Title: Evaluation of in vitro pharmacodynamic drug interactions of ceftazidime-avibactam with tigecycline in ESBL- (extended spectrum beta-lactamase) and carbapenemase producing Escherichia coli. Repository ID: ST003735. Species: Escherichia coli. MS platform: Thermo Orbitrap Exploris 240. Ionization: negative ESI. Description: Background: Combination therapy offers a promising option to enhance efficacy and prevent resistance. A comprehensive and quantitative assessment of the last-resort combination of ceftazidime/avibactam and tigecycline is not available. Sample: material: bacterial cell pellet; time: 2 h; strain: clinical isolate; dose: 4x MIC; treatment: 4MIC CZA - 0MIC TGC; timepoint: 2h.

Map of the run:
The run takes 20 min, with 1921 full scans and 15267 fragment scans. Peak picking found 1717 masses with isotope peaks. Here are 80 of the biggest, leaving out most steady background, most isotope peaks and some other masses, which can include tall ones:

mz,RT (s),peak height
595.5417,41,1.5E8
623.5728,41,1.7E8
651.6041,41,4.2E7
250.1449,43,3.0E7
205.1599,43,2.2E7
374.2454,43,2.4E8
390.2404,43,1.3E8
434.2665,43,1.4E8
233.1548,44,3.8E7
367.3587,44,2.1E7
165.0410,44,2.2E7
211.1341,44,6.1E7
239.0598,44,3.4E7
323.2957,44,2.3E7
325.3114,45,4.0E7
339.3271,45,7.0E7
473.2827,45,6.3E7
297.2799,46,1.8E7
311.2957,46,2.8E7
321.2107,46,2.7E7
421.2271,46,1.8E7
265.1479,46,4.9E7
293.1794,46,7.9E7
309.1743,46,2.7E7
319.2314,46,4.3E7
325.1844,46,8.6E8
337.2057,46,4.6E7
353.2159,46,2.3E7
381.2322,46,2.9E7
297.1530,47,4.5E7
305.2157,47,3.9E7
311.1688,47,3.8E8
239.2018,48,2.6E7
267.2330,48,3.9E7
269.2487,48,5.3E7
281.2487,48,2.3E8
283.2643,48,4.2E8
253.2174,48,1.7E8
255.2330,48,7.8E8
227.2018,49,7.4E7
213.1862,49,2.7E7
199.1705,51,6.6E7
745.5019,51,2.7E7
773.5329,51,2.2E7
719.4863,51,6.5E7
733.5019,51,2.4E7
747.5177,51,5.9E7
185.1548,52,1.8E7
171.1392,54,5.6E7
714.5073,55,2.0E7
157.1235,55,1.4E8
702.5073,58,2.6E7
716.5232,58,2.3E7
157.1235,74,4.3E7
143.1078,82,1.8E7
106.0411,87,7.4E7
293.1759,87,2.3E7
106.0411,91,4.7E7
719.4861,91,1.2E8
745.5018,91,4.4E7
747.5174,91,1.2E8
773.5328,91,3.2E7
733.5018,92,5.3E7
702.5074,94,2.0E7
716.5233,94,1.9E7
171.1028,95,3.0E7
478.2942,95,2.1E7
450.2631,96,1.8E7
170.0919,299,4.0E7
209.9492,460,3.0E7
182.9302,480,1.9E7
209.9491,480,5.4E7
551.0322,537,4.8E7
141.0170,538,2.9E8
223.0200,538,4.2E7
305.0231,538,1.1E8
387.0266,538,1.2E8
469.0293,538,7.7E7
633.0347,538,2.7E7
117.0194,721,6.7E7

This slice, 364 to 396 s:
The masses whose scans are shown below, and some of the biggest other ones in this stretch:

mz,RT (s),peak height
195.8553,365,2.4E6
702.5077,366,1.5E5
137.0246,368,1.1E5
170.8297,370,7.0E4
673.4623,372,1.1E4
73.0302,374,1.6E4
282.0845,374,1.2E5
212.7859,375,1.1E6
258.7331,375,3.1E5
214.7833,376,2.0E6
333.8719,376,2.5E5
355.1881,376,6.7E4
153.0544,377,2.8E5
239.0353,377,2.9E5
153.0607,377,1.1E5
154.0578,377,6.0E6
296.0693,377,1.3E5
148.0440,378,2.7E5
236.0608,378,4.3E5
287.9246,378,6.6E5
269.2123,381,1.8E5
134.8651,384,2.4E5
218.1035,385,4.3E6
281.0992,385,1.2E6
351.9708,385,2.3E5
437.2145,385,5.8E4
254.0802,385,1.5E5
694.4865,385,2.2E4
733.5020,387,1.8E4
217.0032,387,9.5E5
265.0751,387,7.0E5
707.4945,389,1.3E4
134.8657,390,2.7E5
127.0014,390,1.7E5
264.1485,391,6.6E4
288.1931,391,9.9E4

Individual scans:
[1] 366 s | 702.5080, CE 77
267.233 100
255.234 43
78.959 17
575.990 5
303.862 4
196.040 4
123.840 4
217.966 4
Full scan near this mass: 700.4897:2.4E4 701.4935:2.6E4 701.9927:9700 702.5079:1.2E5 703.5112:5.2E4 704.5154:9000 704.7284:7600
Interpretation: Likely formula C38H74NO8P ([M-H]-, ion C38H73NO8P-). Likely class: Glycerophospholipids.
Peak formulas, by exact mass: m/z 78.959 O3P- | m/z 255.234 C16H31O2- | m/z 267.233 C17H31O2-

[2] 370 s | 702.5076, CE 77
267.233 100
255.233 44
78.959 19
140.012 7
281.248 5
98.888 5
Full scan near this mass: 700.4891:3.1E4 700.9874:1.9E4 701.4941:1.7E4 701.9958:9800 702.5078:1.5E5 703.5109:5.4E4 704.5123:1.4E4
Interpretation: Lipid: PE 16:0_17:1 (C38H74NO8P, [M-H]-).
Peak formulas, by exact mass: m/z 78.959 O3P- | m/z 140.012 C2H7NO4P- | m/z 255.233 C16H31O2- | m/z 267.233 C17H31O2- | m/z 281.248 C18H33O2-

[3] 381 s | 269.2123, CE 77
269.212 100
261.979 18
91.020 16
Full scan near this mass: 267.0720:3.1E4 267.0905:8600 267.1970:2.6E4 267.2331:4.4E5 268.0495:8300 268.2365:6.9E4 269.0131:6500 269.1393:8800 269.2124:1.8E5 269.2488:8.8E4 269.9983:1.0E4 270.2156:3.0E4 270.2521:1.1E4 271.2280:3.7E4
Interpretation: Best ion formula, uncertain: C16H29O3-. A better scan would help confirm this.

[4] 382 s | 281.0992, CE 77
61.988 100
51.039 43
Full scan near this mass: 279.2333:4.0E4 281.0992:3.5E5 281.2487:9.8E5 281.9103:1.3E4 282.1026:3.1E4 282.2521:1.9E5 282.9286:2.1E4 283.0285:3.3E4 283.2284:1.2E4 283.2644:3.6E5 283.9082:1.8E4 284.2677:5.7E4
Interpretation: Best ion formula, uncertain: C9H17N2O8-. A better scan would help confirm this. The spectrum may be mixed.

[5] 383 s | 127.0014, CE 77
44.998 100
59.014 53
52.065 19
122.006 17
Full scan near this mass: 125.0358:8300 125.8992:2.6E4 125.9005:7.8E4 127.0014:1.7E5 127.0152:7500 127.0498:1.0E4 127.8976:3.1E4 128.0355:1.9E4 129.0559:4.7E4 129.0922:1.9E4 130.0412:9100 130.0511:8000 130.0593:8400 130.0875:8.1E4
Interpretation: Probably not a sample metabolite as such: salt cluster ion, C3H4O4Na-.

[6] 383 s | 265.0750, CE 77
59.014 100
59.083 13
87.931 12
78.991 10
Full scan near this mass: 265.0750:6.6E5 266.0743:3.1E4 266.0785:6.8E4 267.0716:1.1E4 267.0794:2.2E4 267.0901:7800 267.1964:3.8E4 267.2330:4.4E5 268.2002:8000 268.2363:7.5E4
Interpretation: Likely formula C10H18O6S ([M-H]-, ion C10H17O6S-).
Peak formulas, by exact mass: m/z 59.014 C2H3O2-

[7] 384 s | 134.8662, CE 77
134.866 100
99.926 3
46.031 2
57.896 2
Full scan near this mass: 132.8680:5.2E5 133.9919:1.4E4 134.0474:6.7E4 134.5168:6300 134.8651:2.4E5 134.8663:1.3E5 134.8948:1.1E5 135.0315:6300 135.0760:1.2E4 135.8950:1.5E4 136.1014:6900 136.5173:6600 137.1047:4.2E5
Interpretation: Likely inorganic or metal-containing ion. A better scan would help confirm this. The spectrum may be mixed.

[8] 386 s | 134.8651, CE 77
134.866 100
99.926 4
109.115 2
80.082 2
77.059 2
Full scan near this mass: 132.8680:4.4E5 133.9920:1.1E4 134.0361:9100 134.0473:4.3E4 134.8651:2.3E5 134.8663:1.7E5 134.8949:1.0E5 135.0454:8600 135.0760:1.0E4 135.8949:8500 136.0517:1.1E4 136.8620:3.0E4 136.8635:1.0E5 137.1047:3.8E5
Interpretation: Likely inorganic or metal-containing ion. A better scan would help confirm this. The spectrum may be mixed.

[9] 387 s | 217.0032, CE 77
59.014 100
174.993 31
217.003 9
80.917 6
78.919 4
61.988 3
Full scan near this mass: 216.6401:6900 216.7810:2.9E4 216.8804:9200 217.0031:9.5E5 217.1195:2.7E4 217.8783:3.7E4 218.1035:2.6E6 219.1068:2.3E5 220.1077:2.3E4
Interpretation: Mass differences fit C2H2O to 174.993. Candidate ion formulas, none certain: C4H11O6P2-, score 0.64; C5H5N4O4S-, score 0.10. If right, neutral C4H12O6P2, [M-H]-. Assuming C4H11O6P2-: assigned product ions: 174.993 C2H9O5P2-, 59.014 C2H3O2-. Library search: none.

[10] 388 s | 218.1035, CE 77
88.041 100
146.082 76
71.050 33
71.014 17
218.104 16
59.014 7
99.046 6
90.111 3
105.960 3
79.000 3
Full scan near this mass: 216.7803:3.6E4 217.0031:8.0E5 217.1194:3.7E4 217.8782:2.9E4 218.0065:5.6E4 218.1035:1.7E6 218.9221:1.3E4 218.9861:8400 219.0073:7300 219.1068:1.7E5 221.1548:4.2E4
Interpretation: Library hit: pantothenic acid; C9H17NO5; [M-H]-; C(CNC(=O)C(O)C(C)(C)CO)C(=O)O. Isomers are not excluded. (Organic oxygen compounds > Organooxygen compounds).
Peak formulas, by exact mass: m/z 59.014 C2H3O2- acetate or sugar cross-ring ion | m/z 71.014 C3H3O2- | m/z 71.050 C4H7O- (*C(C)(C)CO) | m/z 88.041 C3H6NO2- | m/z 99.046 C5H7O2- | m/z 146.082 C6H12NO3- (*NC(=O)C(O)C(C)(C)CO) | m/z 218.104 precursor

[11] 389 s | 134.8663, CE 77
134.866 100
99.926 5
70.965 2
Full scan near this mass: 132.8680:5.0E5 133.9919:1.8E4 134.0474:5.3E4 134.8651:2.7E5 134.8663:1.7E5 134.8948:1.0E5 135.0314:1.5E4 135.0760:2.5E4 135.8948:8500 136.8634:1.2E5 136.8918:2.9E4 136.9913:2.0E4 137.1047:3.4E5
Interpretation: Likely inorganic or metal-containing ion. The spectrum may be mixed.

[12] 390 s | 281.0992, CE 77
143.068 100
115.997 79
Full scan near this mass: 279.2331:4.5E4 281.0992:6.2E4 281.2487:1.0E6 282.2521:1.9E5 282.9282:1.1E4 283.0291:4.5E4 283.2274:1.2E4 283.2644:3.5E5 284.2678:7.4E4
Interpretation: Appears at about the same time as scan 10, and together they fit one molecule, C9H17NO5, as [M-H]- there and [M+NO3]- here. So this ion is probably C9H17N2O8-.

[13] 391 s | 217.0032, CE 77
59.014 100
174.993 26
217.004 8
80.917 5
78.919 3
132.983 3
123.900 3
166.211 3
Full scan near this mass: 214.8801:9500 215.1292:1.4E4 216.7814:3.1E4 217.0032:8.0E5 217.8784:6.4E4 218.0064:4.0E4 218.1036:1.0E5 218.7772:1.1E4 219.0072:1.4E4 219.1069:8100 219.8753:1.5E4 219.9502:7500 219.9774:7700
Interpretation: Mass differences fit C2H2O to 174.993. Candidate ion formulas, none certain: C4H11O6P2-, score 0.67; C5H5N4O4S-, score 0.28. If right, neutral C4H12O6P2, [M-H]-. Assuming C4H11O6P2-: fragments: 174.993 C2H9O5P2-, 59.014 C2H3O2-. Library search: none.

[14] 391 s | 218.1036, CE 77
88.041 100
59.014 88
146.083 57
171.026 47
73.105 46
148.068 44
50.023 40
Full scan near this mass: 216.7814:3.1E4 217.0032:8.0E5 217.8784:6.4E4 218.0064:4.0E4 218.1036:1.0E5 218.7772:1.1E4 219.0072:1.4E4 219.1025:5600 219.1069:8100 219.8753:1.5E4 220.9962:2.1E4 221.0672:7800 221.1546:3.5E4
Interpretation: [M-H]- of C9H17NO5, probably pantothenic acid, CC(C)(CO)C(O)C(=O)NCCC(=O)O. The spectrum may be mixed.
Peak formulas, by exact mass: m/z 59.014 C2H3O2- acetate or sugar cross-ring ion | m/z 88.041 C3H6NO2- | m/z 146.083 C6H12NO3- (*NC(=O)C(O)C(C)(C)CO)
Candidates for C9H17NO5 [M-H]-, with the chance of each: 0.83 pantothenic acid, CC(C)(CO)C(O)C(=O)NCCC(=O)O | 0.17 not listed

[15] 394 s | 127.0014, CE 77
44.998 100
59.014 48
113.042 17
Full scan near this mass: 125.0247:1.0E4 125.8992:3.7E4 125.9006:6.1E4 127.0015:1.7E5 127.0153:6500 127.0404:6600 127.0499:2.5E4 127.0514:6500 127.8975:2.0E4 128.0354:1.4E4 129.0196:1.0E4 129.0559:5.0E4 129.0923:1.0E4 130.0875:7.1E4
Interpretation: Probably not a sample metabolite as such: salt cluster ion, C3H4O4Na-. A better scan would help confirm this.

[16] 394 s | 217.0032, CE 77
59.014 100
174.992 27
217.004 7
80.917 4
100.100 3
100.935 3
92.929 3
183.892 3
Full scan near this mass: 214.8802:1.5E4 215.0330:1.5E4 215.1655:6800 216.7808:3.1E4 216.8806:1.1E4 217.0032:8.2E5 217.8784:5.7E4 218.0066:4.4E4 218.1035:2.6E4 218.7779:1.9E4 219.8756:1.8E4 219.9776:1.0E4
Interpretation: Best ion formula, uncertain: C4H9O8S-. This ion alone may not settle the call.
Peak formulas, by exact mass: m/z 59.014 C2H3O2- | m/z 174.992 C2H7O7S- loss of C2H2O | m/z 217.004 precursor

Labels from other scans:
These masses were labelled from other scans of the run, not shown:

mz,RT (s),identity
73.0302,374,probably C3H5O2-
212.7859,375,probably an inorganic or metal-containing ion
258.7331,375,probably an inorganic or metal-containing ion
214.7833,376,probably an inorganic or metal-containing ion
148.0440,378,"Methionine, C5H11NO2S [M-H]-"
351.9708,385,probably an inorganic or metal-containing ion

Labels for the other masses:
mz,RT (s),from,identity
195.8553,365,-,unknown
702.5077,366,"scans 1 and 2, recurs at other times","PE 16:0_17:1, C38H74NO8P [M-H]- (perhaps background, or a peak's tail)"
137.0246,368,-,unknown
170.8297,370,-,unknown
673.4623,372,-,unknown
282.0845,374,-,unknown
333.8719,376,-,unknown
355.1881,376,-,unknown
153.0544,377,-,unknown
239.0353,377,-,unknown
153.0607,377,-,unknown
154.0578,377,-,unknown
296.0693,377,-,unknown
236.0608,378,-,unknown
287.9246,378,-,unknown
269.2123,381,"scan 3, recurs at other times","tentatively C16H29O3- (perhaps background, or a peak's tail)"
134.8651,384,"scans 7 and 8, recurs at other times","probably an inorganic or metal-containing ion (perhaps background, or a peak's tail)"
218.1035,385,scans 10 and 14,"putatively pantothenic acid, C9H17NO5 [M-H]-"
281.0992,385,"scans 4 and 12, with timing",probably [M+NO3]- of the molecule that gives 218.1035 (putatively pantothenic acid)
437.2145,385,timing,probably [2M-H]- of the molecule that gives 218.1035 (putatively pantothenic acid)
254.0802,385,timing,probably [M+Cl]- of the molecule that gives 218.1035 (putatively pantothenic acid)
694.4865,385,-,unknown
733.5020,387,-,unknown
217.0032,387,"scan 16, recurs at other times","tentatively C4H9O8S- (perhaps background, or a peak's tail)"
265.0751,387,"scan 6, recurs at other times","probably C10H18O6S [M-H]- (perhaps background, or a peak's tail)"
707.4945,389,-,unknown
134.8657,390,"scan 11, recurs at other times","probably an inorganic or metal-containing ion (perhaps background, or a peak's tail)"
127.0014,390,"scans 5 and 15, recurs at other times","probably a salt cluster ion (perhaps background, or a peak's tail)"
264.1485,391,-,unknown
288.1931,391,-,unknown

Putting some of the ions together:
- At 385 s, 4 masses probably come from one molecule, putatively pantothenic acid (C9H17NO5): 218.1035 [M-H]-, 254.0802 [M+Cl]-, 281.0992 [M+NO3]- and 437.2145 [2M-H]-.